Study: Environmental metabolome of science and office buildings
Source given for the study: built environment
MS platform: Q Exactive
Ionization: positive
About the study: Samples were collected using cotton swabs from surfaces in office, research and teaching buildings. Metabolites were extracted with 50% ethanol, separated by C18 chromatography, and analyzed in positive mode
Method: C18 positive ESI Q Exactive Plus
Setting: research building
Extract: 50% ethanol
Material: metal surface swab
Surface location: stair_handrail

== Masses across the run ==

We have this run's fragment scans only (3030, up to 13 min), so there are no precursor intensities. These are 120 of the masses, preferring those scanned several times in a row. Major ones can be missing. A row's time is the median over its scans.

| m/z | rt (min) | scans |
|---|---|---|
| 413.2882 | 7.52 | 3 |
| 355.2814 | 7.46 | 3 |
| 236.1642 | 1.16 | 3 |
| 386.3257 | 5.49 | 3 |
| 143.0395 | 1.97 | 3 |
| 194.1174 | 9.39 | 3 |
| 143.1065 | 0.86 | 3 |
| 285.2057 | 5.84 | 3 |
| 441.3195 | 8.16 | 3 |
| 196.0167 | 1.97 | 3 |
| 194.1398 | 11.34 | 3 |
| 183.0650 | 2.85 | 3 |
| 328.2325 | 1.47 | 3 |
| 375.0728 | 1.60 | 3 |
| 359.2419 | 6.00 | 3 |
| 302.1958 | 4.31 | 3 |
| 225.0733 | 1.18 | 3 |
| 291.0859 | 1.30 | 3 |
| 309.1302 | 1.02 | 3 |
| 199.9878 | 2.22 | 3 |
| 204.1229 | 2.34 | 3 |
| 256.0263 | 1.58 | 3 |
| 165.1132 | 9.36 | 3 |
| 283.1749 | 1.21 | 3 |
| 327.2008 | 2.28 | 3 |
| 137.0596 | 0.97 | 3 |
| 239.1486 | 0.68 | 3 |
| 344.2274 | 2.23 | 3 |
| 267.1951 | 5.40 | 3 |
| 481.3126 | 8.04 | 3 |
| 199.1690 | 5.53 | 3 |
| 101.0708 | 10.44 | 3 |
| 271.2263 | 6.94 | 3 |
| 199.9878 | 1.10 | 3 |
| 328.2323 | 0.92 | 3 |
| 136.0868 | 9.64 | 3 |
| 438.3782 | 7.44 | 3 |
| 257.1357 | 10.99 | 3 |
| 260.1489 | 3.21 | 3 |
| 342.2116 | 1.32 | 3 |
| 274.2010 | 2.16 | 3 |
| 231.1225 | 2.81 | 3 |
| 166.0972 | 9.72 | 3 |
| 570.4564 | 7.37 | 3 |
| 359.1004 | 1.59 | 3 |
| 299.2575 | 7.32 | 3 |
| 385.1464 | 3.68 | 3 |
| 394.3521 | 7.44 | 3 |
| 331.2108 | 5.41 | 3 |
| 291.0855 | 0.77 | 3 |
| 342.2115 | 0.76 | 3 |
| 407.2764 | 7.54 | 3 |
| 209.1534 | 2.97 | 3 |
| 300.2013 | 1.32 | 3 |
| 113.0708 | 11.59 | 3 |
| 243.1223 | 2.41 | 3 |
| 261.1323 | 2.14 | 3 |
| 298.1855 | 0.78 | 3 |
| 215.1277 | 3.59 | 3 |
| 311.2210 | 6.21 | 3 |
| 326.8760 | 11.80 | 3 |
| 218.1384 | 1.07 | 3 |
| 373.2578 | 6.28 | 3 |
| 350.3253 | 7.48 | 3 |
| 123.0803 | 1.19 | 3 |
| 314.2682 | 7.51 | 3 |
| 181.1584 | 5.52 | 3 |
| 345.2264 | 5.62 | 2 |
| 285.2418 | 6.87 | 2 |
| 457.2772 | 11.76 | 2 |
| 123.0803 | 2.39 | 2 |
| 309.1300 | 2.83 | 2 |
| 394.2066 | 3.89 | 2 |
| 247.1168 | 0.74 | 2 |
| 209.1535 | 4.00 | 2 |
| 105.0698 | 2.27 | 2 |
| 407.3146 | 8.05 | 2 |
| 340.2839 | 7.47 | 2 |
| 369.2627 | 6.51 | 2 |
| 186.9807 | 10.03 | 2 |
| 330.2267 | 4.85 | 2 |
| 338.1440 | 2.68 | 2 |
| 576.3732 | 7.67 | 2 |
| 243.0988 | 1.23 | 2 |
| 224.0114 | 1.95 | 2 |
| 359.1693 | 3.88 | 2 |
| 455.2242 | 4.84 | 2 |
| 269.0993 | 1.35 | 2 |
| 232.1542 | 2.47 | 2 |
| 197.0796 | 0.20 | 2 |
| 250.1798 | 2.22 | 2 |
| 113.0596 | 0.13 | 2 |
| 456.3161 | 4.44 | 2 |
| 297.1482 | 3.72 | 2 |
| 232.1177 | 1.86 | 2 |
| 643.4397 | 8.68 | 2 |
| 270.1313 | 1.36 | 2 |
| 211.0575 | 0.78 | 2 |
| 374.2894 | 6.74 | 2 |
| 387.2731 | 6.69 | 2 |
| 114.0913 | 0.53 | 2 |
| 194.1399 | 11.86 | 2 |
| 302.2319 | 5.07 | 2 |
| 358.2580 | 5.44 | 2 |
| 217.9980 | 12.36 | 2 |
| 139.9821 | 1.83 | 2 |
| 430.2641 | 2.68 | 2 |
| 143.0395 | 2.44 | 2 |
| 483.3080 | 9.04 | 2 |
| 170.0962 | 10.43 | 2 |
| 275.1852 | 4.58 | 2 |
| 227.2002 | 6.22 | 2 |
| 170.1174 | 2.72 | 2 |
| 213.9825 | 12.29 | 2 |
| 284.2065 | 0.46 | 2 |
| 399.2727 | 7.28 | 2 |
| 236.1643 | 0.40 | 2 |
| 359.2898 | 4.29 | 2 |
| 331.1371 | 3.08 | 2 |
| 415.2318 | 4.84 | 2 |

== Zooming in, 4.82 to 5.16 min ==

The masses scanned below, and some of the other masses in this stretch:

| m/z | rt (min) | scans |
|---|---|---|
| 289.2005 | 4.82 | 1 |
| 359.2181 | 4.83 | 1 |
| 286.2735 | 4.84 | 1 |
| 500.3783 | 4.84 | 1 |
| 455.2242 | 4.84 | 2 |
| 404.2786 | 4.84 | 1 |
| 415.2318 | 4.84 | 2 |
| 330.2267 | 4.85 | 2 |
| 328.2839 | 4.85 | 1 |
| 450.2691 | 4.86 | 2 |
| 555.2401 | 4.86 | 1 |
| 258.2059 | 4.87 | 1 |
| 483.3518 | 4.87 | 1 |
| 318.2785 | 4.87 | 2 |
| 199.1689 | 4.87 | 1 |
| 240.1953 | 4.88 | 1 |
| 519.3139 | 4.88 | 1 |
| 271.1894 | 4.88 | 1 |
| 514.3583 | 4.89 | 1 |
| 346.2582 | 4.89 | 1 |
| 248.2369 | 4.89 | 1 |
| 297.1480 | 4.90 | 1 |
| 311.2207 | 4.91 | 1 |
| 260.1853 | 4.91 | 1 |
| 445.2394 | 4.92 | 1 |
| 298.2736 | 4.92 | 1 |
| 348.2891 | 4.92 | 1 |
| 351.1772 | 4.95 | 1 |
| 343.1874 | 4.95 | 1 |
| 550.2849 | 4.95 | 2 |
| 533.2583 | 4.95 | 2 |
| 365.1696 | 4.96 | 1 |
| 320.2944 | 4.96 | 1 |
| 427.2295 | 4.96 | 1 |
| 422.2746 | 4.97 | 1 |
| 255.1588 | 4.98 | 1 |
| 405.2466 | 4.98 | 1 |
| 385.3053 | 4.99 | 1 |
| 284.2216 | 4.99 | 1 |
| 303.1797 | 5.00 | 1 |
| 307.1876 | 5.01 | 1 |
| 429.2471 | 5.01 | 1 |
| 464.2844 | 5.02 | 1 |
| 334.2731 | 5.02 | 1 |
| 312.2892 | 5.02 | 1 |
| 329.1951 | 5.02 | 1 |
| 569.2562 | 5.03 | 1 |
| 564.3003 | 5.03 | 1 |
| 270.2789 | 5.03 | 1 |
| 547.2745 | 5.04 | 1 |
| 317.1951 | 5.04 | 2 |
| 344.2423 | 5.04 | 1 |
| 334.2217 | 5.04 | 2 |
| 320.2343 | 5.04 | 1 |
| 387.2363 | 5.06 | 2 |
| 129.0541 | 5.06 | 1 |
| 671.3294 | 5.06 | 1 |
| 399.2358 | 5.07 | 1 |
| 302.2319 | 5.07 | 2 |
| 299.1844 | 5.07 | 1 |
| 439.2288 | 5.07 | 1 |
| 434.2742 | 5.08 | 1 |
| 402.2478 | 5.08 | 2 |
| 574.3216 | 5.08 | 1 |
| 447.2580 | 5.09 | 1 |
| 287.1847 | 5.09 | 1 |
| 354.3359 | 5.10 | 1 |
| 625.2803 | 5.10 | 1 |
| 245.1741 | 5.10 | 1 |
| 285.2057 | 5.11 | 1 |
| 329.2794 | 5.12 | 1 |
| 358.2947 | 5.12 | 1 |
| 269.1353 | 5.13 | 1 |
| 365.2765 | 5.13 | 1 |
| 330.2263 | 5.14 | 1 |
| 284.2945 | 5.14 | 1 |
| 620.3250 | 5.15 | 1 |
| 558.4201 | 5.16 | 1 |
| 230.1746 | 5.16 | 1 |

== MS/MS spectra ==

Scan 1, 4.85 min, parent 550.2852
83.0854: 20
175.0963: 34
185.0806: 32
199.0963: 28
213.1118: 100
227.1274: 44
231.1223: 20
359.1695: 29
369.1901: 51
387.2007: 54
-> Tentative formulas, best first: C25H44NO12+, score 0.88. If right, neutral C25H40O12, [M+NH4]+. Under C25H44NO12+: fragments: 387.2007 C19H31O8+, 369.1901 C19H29O7+, 359.1695 C17H27O8+, 231.1223 C11H19O5+, 227.1274 C12H19O4+, 213.1118 C11H17O4+, 199.0963 C10H15O4+, 185.0806 C9H13O4+, 175.0963 C8H15O4+, 83.0854 C6H11+. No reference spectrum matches.

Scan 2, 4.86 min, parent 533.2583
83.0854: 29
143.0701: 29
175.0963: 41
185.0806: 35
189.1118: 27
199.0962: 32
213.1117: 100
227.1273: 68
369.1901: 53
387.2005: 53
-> Tentative composition C25H41O12+. Confidence 0.55.
Peak formulas, by exact mass:
387.2005 C19H31O8+
369.1901 C19H29O7+
227.1273 C12H19O4+
213.1117 C11H17O4+
199.0962 C10H15O4+
189.1118 C9H17O4+
185.0806 C9H13O4+
175.0963 C8H15O4+
143.0701 C7H11O3+
83.0854 C6H11+

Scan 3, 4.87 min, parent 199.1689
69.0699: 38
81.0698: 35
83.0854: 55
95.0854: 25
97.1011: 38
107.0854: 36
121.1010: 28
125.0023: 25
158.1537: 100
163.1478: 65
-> The ion is C12H23O2+. Confidence 1.00.
Peak formulas, by exact mass:
163.1478 C12H19+
121.1010 C9H13+
107.0854 C8H11+
97.1011 C7H13+
95.0854 C7H11+
83.0854 C6H11+
81.0698 C6H9+
69.0699 C5H9+

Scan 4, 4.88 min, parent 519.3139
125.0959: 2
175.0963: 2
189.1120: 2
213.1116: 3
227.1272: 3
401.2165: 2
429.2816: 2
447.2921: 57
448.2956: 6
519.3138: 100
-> C24H48NaO10+; most likely C24H48O10 as [M+Na]+. No structure assigned. Confidence 0.92.
Peak formulas, by exact mass:
519.3138 C24H48NaO10+ (precursor)
447.2921 C21H44NaO8+
227.1272 C12H19O4+
213.1116 C11H17O4+
125.0959 C8H13O+
Possible structures for C24H48O10 [M+Na]+ (probability):
CCCCCCCOCCOCCOCCOCCOCCOCCOCCOCCC(=O)O 0.39
CC(O)COC(C)COC(C)COC(C)COC(C)COC(C)COC(C)COCCC(=O)O 0.06
not listed 0.55

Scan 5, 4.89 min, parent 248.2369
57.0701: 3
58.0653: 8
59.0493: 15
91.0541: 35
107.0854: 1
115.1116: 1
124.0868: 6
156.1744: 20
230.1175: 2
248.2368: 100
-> Likely Benzyl-dimethyl-octylammonium, CCCCCCCC[N+](C)(C)Cc1ccccc1 (C17H30N, [M]+). Confidence 0.77.
Peak formulas, by exact mass:
248.2368 C17H30N+ (precursor)
156.1744 C10H22N+
91.0541 C7H7+ benzyl/tropylium
58.0653 C3H8N+ dimethyliminium
57.0701 C4H9+ from *CCCC
Possible structures for C17H30N [M]+ (probability):
Benzyl-dimethyl-octylammonium, CCCCCCCC[N+](C)(C)Cc1ccccc1 0.77
not listed 0.23

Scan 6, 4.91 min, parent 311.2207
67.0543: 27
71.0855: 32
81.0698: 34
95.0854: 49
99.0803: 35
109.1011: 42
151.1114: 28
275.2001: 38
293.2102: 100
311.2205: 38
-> The ion is C18H31O4+. Possibly formed in the source. Confidence 1.00.
Peak formulas, by exact mass:
311.2205 C18H31O4+ (precursor)
293.2102 C18H29O3+
275.2001 C18H27O2+
151.1114 C10H15O+
109.1011 C8H13+
99.0803 C6H11O+
95.0854 C7H11+
81.0698 C6H9+
71.0855 C5H11+
67.0543 C5H7+

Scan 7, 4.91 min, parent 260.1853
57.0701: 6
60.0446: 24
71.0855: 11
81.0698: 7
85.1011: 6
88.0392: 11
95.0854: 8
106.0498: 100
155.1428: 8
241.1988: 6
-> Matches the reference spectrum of Ser-C10:0. Formula C13H25NO4, ion [M+H]+, structure CCCCCCCCCC(=O)NC(CO)C(=O)O. No standard was run, so an isomer is possible.
Peak formulas, by exact mass:
155.1428 C10H19O+ from *C(=O)CCCCCCCCC
106.0498 C3H8NO3+
95.0854 C7H11+
88.0392 C3H6NO2+
85.1011 C6H13+ from *CCCCCC
81.0698 C6H9+
71.0855 C5H11+ from *CCCCC
60.0446 C2H6NO+
57.0701 C4H9+ from *CCCC

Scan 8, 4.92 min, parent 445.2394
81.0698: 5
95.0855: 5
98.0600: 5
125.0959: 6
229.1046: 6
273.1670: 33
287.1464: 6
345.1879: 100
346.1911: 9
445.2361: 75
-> Tentative formulas, best first: C26H37O4S+, score 0.73; C20H38NaO9+, score 0.12. Under C26H37O4S+: assigned product ions: 345.1879 C21H29O2S+, 287.1464 C18H23OS+, 273.1670 C18H25S+, 229.1046 C15H17S+, 125.0959 C8H13O+, 95.0855 C7H11+, 81.0698 C6H9+. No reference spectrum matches.

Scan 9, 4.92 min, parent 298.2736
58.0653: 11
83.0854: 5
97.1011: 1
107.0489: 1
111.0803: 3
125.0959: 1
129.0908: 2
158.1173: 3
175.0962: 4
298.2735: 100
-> The ion is C18H36NO2+. Confidence 0.99.
Peak formulas, by exact mass:
298.2735 C18H36NO2+ (precursor)
158.1173 C8H16NO2+
129.0908 C7H13O2+
125.0959 C8H13O+
111.0803 C7H11O+
107.0489 C7H7O+
97.1011 C7H13+
83.0854 C6H11+
58.0653 C3H8N+

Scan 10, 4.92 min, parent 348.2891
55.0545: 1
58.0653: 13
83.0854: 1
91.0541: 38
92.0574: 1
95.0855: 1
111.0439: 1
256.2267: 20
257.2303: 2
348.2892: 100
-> C22H38NO2+; most likely C22H38NO2 as [M]+. No structure assigned. Confidence 0.96.
Peak formulas, by exact mass:
348.2892 C22H38NO2+ (precursor)
256.2267 C15H30NO2+
91.0541 C7H7+
58.0653 C3H8N+
Possible structures for C22H38NO2 [M]+ (probability):
C[N+](C)(CCCCCCCCCCCCC(=O)O)Cc1ccccc1 (in silico) 0.19
not listed 0.81

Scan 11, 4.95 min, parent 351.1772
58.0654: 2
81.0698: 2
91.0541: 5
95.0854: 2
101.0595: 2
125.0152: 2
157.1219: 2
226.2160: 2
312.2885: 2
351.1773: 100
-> C17H28NaO6+; most likely C17H28O6 as [M+Na]+. No structure assigned. This ion alone may not settle the call. Confidence 0.72.
Peak formulas, by exact mass:
351.1773 C17H28NaO6+ (precursor)
157.1219 C9H17O2+
101.0595 C5H9O2+
95.0854 C7H11+
91.0541 C7H7+
81.0698 C6H9+

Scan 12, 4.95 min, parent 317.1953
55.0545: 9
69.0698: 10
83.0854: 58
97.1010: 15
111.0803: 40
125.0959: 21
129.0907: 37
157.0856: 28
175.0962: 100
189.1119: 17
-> C16H29O6+; most likely C16H28O6 as [M+H]+. No structure assigned. Confidence 0.97.
Peak formulas, by exact mass:
189.1119 C9H17O4+
175.0962 C8H15O4+
157.0856 C8H13O3+
129.0907 C7H13O2+
125.0959 C8H13O+
111.0803 C7H11O+
97.1010 C7H13+
83.0854 C6H11+
69.0698 C5H9+
55.0545 C4H7+
Possible structures for C16H28O6 [M+H]+ (probability):
O=C(O)CCCCCCCOC(=O)CCCCCCC(=O)O (in silico) 0.14
CCC(CCCC(=O)O)COC(=O)CCCCCCC(=O)O (in silico) 0.04
not listed 0.82

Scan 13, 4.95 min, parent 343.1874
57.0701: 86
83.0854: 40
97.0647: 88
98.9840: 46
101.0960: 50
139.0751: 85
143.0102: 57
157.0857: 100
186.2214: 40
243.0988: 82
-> C14H32O7P+; most likely C14H31O7P as [M+H]+. No structure assigned. Confidence 0.84.
Peak formulas, by exact mass:
243.0988 C8H20O6P+
157.0857 C8H13O3+
143.0102 C2H8O5P+
139.0751 C8H11O2+
101.0960 C6H13O+
98.9840 H4O4P+
97.0647 C6H9O+
83.0854 C6H11+
57.0701 C4H9+
Possible structures for C14H31O7P [M+H]+ (probability):
bis(2-butoxyethyl) 2-hydroxyethyl phosphate, CCCCOCCOP(=O)(OCCO)OCCOCCCC 0.38
2-butoxyethyl bis(2-ethoxyethyl) phosphate, CCCCOCCOP(=O)(OCCOCC)OCCOCC 0.35
not listed 0.27

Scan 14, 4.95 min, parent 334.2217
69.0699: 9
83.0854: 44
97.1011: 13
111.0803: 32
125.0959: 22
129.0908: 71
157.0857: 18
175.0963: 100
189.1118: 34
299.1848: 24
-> C16H32NO6+; most likely C16H28O6 as [M+NH4]+. No structure assigned. Confidence 0.98.
Peak formulas, by exact mass:
299.1848 C16H27O5+
189.1118 C9H17O4+
175.0963 C8H15O4+
157.0857 C8H13O3+
129.0908 C7H13O2+
125.0959 C8H13O+
111.0803 C7H11O+
97.1011 C7H13+
83.0854 C6H11+
69.0699 C5H9+

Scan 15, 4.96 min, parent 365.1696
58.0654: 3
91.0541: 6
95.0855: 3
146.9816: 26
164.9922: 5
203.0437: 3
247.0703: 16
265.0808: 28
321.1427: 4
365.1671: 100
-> Appears at about the same time as scan 13, and together they fit one molecule, C14H31O7P, as [M+H]+ there and [M+Na]+ here. From this scan alone: Fragments with one fitting formula: 95.0855 C7H11+, 91.0541 C7H7+, 58.0654 C3H8N+. Tentative formulas, best first: C14H31NaO7P+, score 0.09. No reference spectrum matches.

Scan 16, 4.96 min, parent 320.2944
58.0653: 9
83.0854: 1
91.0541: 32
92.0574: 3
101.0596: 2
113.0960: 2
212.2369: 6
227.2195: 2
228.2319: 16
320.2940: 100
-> C21H38NO+; most likely C21H38NO as [M]+. No structure assigned. Confidence 0.91. Class: Benzene and substituted derivatives.
Peak formulas, by exact mass:
320.2940 C21H38NO+ (precursor)
228.2319 C14H30NO+
212.2369 C14H30N+
113.0960 C7H13O+
91.0541 C7H7+
83.0854 C6H11+
58.0653 C3H8N+

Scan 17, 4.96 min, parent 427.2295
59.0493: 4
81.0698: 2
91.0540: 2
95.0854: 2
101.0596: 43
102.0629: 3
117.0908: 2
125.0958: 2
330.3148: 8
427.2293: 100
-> C20H36NaO8+; most likely C20H36O8 as [M+Na]+. No structure assigned. This ion alone may not settle the call. Confidence 0.92.
Peak formulas, by exact mass:
427.2293 C20H36NaO8+ (precursor)
117.0908 C6H13O2+
101.0596 C5H9O2+
95.0854 C7H11+
91.0540 C7H7+
59.0493 C3H7O+

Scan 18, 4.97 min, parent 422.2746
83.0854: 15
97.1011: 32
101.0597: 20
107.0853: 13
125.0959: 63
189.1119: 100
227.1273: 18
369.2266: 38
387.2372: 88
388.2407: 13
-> Comes out with scan 17, and the two masses fit one molecule, C20H36O8, as [M+Na]+ there and [M+NH4]+ here. So this ion is probably C20H40NO8+.
Peak formulas, by exact mass:
387.2372 C20H35O7+
369.2266 C20H33O6+
227.1273 C12H19O4+
189.1119 C9H17O4+
125.0959 C8H13O+
107.0853 C8H11+
101.0597 C5H9O2+
97.1011 C7H13+
83.0854 C6H11+

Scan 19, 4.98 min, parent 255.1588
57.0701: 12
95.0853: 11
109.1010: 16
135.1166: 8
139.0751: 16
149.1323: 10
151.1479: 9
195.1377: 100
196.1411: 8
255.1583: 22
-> The ion is C14H23O4+. Confidence 0.99.
Peak formulas, by exact mass:
255.1583 C14H23O4+ (precursor)
195.1377 C12H19O2+
151.1479 C11H19+
149.1323 C11H17+
139.0751 C8H11O2+
135.1166 C10H15+
109.1010 C8H13+
95.0853 C7H11+
57.0701 C4H9+

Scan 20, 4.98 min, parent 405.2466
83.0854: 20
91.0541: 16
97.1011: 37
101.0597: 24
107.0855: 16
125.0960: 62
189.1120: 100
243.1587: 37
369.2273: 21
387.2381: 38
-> Comes out with scan 17, and the two masses fit one molecule, C20H36O8, as [M+Na]+ there and [M+H]+ here. Going by this scan only: Tentative formulas, best first: C20H37O8+, score 0.89. If right, neutral C20H36O8, [M+H]+. Under C20H37O8+: peaks explained: 387.2381 C20H35O7+, 369.2273 C20H33O6+, 243.1587 C13H23O4+, 189.1120 C9H17O4+, 125.0960 C8H13O+, 107.0855 C8H11+, 101.0597 C5H9O2+, 97.1011 C7H13+, 91.0541 C7H7+, 83.0854 C6H11+. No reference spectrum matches.

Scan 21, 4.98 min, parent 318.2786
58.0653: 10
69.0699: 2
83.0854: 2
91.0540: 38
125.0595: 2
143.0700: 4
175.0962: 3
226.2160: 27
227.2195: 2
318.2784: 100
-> C21H36NO+; most likely C21H36NO as [M]+. No structure assigned. Confidence 0.91.
Peak formulas, by exact mass:
318.2784 C21H36NO+ (precursor)
226.2160 C14H28NO+
91.0540 C7H7+
83.0854 C6H11+
69.0699 C5H9+
58.0653 C3H8N+
Possible structures for C21H36NO [M]+ (probability):
CC(=O)CCCCCCCCCC[N+](C)(C)Cc1ccccc1 (in silico) 0.23
not listed 0.77

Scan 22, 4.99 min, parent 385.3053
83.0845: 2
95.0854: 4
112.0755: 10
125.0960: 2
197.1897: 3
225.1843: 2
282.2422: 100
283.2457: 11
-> C21H41N2O4+; most likely C21H40N2O4 as [M+H]+. No structure assigned. Confidence 0.74. Class: Carboxylic acids and derivatives.
Peak formulas, by exact mass:
282.2422 C17H32NO2+
112.0755 C6H10NO+

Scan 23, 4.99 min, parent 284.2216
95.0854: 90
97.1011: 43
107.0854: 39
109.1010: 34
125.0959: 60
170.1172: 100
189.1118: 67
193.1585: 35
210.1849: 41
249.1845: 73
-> The ion is C16H30NO3+. Confidence 1.00.
Peak formulas, by exact mass:
249.1845 C16H25O2+
210.1849 C13H24NO+
193.1585 C13H21O+
170.1172 C9H16NO2+
125.0959 C8H13O+
109.1010 C8H13+
107.0854 C8H11+
97.1011 C7H13+
95.0854 C7H11+

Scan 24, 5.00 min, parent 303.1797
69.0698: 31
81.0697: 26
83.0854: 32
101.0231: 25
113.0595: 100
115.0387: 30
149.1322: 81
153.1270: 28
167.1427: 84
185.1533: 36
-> C15H27O6+; most likely C15H26O6 as [M+H]+. No structure assigned. Confidence 0.99. Class: Fatty Acyls.
Peak formulas, by exact mass:
185.1533 C11H21O2+
167.1427 C11H19O+
153.1270 C10H17O+
149.1322 C11H17+
115.0387 C5H7O3+
113.0595 C6H9O2+
101.0231 C4H5O3+
83.0854 C6H11+
81.0697 C6H9+
69.0698 C5H9+

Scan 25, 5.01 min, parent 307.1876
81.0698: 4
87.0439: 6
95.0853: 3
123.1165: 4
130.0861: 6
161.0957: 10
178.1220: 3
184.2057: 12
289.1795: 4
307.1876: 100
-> The ion is C16H28NaO4+. This ion alone may not settle the call. Confidence 0.97.
Peak formulas, by exact mass:
307.1876 C16H28NaO4+ (precursor)
161.0957 C11H13O+
123.1165 C9H15+
95.0853 C7H11+
87.0439 C4H7O2+
81.0698 C6H9+

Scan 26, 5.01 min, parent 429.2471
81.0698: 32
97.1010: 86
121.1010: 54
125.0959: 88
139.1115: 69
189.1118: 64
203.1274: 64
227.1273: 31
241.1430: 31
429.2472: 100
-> The ion is C22H37O8+. Confidence 0.98.
Peak formulas, by exact mass:
429.2472 C22H37O8+ (precursor)
241.1430 C13H21O4+
227.1273 C12H19O4+
203.1274 C10H19O4+
189.1118 C9H17O4+
139.1115 C9H15O+
125.0959 C8H13O+
121.1010 C9H13+
97.1010 C7H13+
81.0698 C6H9+

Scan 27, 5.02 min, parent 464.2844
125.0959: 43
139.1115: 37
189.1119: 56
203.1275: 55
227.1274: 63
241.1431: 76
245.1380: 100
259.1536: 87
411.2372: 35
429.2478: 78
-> Tentative composition C22H42NO9+.
Peak formulas, by exact mass:
429.2478 C22H37O8+
411.2372 C22H35O7+
259.1536 C13H23O5+
245.1380 C12H21O5+
241.1431 C13H21O4+
227.1274 C12H19O4+
203.1275 C10H19O4+
189.1119 C9H17O4+
139.1115 C9H15O+
125.0959 C8H13O+

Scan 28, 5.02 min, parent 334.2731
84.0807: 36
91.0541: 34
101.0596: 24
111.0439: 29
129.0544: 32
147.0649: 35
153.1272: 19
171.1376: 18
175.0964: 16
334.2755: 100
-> Tentative composition C21H36NO2+. Confidence 0.86.
Peak formulas, by exact mass:
334.2755 C21H36NO2+ (precursor)
171.1376 C10H19O2+
153.1272 C10H17O+
111.0439 C6H7O2+
101.0596 C5H9O2+
91.0541 C7H7+
84.0807 C5H10N+
Possible structures for C21H32O2 [M+NH4]+ (probability):
pregnenolone, CC(=O)C1CCC2C3CC=C4CC(O)CCC4(C)C3CCC12C 0.10
20-hydroxypregn-4-en-3-one, CC(O)C1CCC2C3CCC4=CC(=O)CCC4(C)C3CCC12C 0.04
not listed 0.86

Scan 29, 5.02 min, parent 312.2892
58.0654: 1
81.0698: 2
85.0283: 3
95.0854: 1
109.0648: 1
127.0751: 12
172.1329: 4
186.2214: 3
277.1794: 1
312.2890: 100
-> C19H38NO2+; most likely C19H38NO2 as [M]+. No structure assigned. Confidence 0.83.
Peak formulas, by exact mass:
312.2890 C19H38NO2+ (precursor)
186.2214 C12H28N+
172.1329 C9H18NO2+
127.0751 C7H11O2+
109.0648 C7H9O+
95.0854 C7H11+
85.0283 C4H5O2+
81.0698 C6H9+
58.0654 C3H8N+

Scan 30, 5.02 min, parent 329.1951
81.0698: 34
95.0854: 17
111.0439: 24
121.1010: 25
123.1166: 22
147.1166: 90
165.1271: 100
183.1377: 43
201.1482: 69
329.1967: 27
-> Appears at about the same time as scan 11, and the two masses fit one molecule, C17H28O6, as [M+Na]+ there and [M+H]+ here. The ion is then C17H29O6+.
Peak formulas, by exact mass:
329.1967 C17H29O6+ (precursor)
201.1482 C11H21O3+
183.1377 C11H19O2+
165.1271 C11H17O+
147.1166 C11H15+
123.1166 C9H15+
121.1010 C9H13+
111.0439 C6H7O2+
95.0854 C7H11+
81.0698 C6H9+

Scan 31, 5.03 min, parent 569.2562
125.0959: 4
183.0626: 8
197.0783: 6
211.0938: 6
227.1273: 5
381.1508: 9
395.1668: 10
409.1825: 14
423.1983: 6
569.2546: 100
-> C26H42NaO12+; most likely C26H42O12 as [M+Na]+. No structure assigned. A better scan would help confirm this. Confidence 0.73.
Peak formulas, by exact mass:
569.2546 C26H42NaO12+ (precursor)
423.1983 C20H32NaO8+
409.1825 C19H30NaO8+
395.1668 C18H28NaO8+
381.1508 C17H26NaO8+
227.1273 C12H19O4+
211.0938 C9H16NaO4+
197.0783 C8H14NaO4+
183.0626 C7H12NaO4+
125.0959 C8H13O+

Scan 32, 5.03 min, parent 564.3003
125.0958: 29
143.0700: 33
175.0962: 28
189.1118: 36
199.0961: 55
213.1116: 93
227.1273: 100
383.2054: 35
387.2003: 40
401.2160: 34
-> Elutes with scan 31, and together they fit one molecule, C26H42O12, as [M+Na]+ there and [M+NH4]+ here. That would make the ion C26H46NO12+.
Peak formulas, by exact mass:
401.2160 C20H33O8+
387.2003 C19H31O8+
383.2054 C20H31O7+
227.1273 C12H19O4+
213.1116 C11H17O4+
199.0961 C10H15O4+
189.1118 C9H17O4+
175.0962 C8H15O4+
143.0700 C7H11O3+
125.0958 C8H13O+

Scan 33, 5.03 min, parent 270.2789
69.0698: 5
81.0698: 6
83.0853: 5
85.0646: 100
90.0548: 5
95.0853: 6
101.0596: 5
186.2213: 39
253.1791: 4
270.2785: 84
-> Tentative composition C17H36NO+. Possibly formed in the source. Confidence 0.82.
Peak formulas, by exact mass:
270.2785 C17H36NO+ (precursor)
186.2213 C12H28N+
95.0853 C7H11+
85.0646 C5H9O+
83.0853 C6H11+
81.0698 C6H9+
69.0698 C5H9+

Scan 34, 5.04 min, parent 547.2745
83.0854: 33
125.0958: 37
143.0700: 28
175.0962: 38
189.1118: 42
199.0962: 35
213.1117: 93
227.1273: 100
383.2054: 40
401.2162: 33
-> Appears at about the same time as scan 31, and the two masses fit one molecule, C26H42O12, as [M+Na]+ there and [M+H]+ here. So this ion is probably C26H43O12+.
Peak formulas, by exact mass:
401.2162 C20H33O8+
383.2054 C20H31O7+
227.1273 C12H19O4+
213.1117 C11H17O4+
199.0962 C10H15O4+
189.1118 C9H17O4+
175.0962 C8H15O4+
143.0700 C7H11O3+
125.0958 C8H13O+
83.0854 C6H11+

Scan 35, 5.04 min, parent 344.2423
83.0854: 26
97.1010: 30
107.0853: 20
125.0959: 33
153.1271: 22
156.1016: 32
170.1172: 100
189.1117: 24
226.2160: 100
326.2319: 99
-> The ion is C18H34NO5+. Confidence 0.92.
Peak formulas, by exact mass:
326.2319 C18H32NO4+
226.2160 C14H28NO+
189.1117 C9H17O4+
170.1172 C9H16NO2+
156.1016 C8H14NO2+
153.1271 C10H17O+
125.0959 C8H13O+
107.0853 C8H11+
97.1010 C7H13+
83.0854 C6H11+

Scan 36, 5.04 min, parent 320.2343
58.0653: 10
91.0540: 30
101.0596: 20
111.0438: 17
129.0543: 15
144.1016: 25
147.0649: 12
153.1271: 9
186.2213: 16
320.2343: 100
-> Fragments with one fitting formula: 153.1271 C10H17O+, 144.1016 C7H14NO2+, 111.0438 C6H7O2+, 101.0596 C5H9O2+, 91.0540 C7H7+, 58.0653 C3H8N+. No confident formula. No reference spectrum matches.

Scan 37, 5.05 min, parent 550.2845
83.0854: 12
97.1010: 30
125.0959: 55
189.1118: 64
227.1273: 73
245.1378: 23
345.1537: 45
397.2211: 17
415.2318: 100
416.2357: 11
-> Tentative composition C25H44NO12+. This spectrum alone may not be enough to confirm it. Confidence 0.52.
Peak formulas, by exact mass:
415.2318 C21H35O8+
397.2211 C21H33O7+
345.1537 C16H25O8+
245.1378 C12H21O5+
227.1273 C12H19O4+
189.1118 C9H17O4+
125.0959 C8H13O+
97.1010 C7H13+
83.0854 C6H11+

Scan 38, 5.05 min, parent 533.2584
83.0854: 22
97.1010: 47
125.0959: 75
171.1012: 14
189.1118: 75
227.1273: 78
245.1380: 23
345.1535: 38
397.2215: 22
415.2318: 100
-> Formula C25H40O12 ([M+H]+), rings plus double bonds: 6. No structure assigned.
Peak formulas, by exact mass:
415.2318 C21H35O8+
397.2215 C21H33O7+
345.1535 C16H25O8+
245.1380 C12H21O5+
227.1273 C12H19O4+
189.1118 C9H17O4+
171.1012 C9H15O3+
125.0959 C8H13O+
97.1010 C7H13+
83.0854 C6H11+

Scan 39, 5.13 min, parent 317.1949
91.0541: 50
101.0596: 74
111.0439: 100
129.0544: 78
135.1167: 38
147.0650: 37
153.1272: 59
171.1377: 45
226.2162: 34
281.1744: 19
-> The ion is C16H29O6+. Confidence 1.00.
Peak formulas, by exact mass:
281.1744 C16H25O4+
171.1377 C10H19O2+
153.1272 C10H17O+
147.0650 C6H11O4+
135.1167 C10H15+
129.0544 C6H9O3+
111.0439 C6H7O2+
101.0596 C5H9O2+
91.0541 C7H7+

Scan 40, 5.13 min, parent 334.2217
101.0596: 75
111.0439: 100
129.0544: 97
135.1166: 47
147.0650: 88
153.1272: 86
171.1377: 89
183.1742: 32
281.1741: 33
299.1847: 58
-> The ion is C16H32NO6+. Confidence 1.00.
Peak formulas, by exact mass:
299.1847 C16H27O5+
281.1741 C16H25O4+
183.1742 C12H23O+
171.1377 C10H19O2+
153.1272 C10H17O+
147.0650 C6H11O4+
135.1166 C10H15+
129.0544 C6H9O3+
111.0439 C6H7O2+
101.0596 C5H9O2+

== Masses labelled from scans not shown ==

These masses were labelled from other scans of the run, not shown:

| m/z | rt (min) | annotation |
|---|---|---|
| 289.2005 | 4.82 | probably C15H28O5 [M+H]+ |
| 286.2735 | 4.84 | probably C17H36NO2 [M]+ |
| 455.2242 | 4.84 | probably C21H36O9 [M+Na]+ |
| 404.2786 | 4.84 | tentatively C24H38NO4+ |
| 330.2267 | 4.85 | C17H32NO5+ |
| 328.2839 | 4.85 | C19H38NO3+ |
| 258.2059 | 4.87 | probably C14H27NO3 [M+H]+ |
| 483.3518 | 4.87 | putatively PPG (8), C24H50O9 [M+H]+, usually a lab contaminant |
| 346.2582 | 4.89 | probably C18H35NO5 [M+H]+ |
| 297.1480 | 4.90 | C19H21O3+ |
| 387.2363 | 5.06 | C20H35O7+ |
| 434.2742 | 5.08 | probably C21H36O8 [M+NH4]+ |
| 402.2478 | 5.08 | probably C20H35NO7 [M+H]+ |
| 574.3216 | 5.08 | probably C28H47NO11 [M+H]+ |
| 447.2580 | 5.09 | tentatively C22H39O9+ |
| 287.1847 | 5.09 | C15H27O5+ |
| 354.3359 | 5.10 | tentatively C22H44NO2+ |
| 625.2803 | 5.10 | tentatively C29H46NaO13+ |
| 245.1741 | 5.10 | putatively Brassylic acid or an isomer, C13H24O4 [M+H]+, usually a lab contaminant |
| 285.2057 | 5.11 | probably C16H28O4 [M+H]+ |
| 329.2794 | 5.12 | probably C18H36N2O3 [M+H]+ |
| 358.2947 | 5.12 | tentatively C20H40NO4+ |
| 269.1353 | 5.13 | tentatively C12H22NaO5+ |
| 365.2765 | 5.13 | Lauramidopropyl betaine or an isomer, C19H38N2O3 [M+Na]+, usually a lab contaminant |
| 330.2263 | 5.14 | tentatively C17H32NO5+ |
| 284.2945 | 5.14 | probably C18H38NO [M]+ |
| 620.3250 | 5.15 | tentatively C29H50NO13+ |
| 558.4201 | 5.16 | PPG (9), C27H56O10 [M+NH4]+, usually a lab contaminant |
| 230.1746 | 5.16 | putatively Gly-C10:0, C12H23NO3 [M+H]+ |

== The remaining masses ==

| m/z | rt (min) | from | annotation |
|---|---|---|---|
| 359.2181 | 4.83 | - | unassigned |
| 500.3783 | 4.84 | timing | probably [M+NH4]+ of the molecule that gives 483.3518 (putatively PPG (8)), usually a lab contaminant |
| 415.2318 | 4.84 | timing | probably [M+H-H2O]+ of the molecule that gives 455.2242 (C21H36O9) |
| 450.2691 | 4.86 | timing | probably [M+NH4]+ of the molecule that gives 455.2242 (C21H36O9) |
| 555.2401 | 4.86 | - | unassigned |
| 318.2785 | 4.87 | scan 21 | probably C21H36NO [M]+ |
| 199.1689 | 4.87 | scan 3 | C12H23O2+ |
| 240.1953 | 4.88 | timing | probably [M+H-H2O]+ of the molecule that gives 258.2059 (C14H27NO3) |
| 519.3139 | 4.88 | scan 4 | probably C24H48O10 [M+Na]+ |
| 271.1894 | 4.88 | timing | probably [M+H-H2O]+ of the molecule that gives 289.2005 (C15H28O5) |
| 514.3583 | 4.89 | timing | probably [M+NH4]+ of the molecule that gives 519.3139 (C24H48O10) |
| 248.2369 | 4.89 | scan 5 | likely Benzyl-dimethyl-octylammonium, C17H30N [M]+, usually a lab contaminant |
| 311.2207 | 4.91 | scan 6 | C18H31O4+ |
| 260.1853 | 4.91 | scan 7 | putatively Ser-C10:0, C13H25NO4 [M+H]+ |
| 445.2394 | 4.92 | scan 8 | unassigned |
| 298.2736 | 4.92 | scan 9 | C18H36NO2+ |
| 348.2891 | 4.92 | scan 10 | probably C22H38NO2 [M]+ |
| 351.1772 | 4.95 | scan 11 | probably C17H28O6 [M+Na]+ |
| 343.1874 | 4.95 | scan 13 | probably C14H31O7P [M+H]+ |
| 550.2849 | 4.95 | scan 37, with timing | probably [M+NH4]+ of the molecule that gives 533.2583 (C25H40O12) |
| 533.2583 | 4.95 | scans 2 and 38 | probably C25H40O12 [M+H]+ |
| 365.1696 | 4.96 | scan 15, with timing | probably [M+Na]+ of the molecule that gives 343.1874 (C14H31O7P) |
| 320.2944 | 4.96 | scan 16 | probably C21H38NO [M]+ |
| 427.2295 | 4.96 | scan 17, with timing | probably [M+Na]+ of the molecule that gives 422.2746 (C20H36O8) |
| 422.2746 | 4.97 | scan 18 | probably C20H36O8 [M+NH4]+ |
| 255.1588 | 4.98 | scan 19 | C14H23O4+ |
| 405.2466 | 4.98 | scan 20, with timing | probably [M+H]+ of the molecule that gives 422.2746 (C20H36O8) |
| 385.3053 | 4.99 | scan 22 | probably C21H40N2O4 [M+H]+ |
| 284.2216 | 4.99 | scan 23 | C16H30NO3+ |
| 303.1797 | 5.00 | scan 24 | probably C15H26O6 [M+H]+ |
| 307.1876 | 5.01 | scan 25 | probably C16H28NaO4+ |
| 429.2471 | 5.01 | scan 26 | C22H37O8+ |
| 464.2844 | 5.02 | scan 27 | tentatively C22H42NO9+ |
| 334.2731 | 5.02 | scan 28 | tentatively C21H36NO2+ |
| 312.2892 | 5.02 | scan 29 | probably C19H38NO2 [M]+ |
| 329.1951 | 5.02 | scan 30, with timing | probably [M+H]+ of the molecule that gives 351.1772 (C17H28O6) |
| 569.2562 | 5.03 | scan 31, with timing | probably [M+Na]+ of the molecule that gives 564.3003 (C26H42O12) |
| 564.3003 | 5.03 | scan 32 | probably C26H42O12 [M+NH4]+ |
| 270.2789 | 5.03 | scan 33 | tentatively C17H36NO+ |
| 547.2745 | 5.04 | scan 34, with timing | probably [M+H]+ of the molecule that gives 564.3003 (C26H42O12) |
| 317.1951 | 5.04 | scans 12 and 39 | probably C16H28O6 [M+H]+ |
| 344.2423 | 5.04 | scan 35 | C18H34NO5+ |
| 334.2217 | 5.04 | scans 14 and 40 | probably C16H28O6 [M+NH4]+ |
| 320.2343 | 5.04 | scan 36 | unassigned |
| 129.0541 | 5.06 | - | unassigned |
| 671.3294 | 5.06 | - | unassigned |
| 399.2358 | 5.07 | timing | probably [M+H-H2O]+ of the molecule that gives 434.2742 (C21H36O8) |
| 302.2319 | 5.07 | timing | probably [M+NH4]+ of the molecule that gives 285.2057 (C16H28O4) |
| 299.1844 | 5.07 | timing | probably [M+H-H2O]+ of the molecule that gives 317.1951 (C16H28O6) |
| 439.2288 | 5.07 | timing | probably [M+Na]+ of the molecule that gives 434.2742 (C21H36O8) |

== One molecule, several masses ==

- At 4.82 min, 2 masses probably come from one molecule, C15H28O5: 289.2005 [M+H]+ and 271.1894 [M+H-H2O]+.
- At 4.84 min, 3 masses probably come from one molecule, C21H36O9: 455.2242 [M+Na]+, 450.2691 [M+NH4]+ and 415.2318 [M+H-H2O]+.
- At 4.87 min, 2 masses probably come from one molecule, C14H27NO3: 258.2059 [M+H]+ and 240.1953 [M+H-H2O]+.
- At 4.87 min, 2 masses probably come from one molecule, putatively PPG (8) (C24H50O9), usually a lab contaminant: 483.3518 [M+H]+ and 500.3783 [M+NH4]+.
- At 4.88 min, 2 masses probably come from one molecule, C24H48O10: 519.3139 [M+Na]+ and 514.3583 [M+NH4]+.
- At 4.95 min, 2 masses probably come from one molecule, C17H28O6: 351.1772 [M+Na]+ and 329.1951 [M+H]+.
- At 4.95 min, 2 masses probably come from one molecule, C14H31O7P: 343.1874 [M+H]+ and 365.1696 [M+Na]+.
- At 4.95 min, 2 masses probably come from one molecule, C25H40O12: 533.2583 [M+H]+ and 550.2849 [M+NH4]+.
- At 4.97 min, 3 masses probably come from one molecule, C20H36O8: 422.2746 [M+NH4]+, 405.2466 [M+H]+ and 427.2295 [M+Na]+.
- At 5.03 min, 3 masses probably come from one molecule, C26H42O12: 564.3003 [M+NH4]+, 547.2745 [M+H]+ and 569.2562 [M+Na]+.
- At 5.04 min, 2 masses probably come from one molecule, C16H28O6: 317.1951 [M+H]+ and 299.1844 [M+H-H2O]+.
- At 5.08 min, 3 masses probably come from one molecule, C21H36O8: 434.2742 [M+NH4]+, 439.2288 [M+Na]+ and 399.2358 [M+H-H2O]+.
- At 5.11 min, 2 masses probably come from one molecule, C16H28O4: 285.2057 [M+H]+ and 302.2319 [M+NH4]+.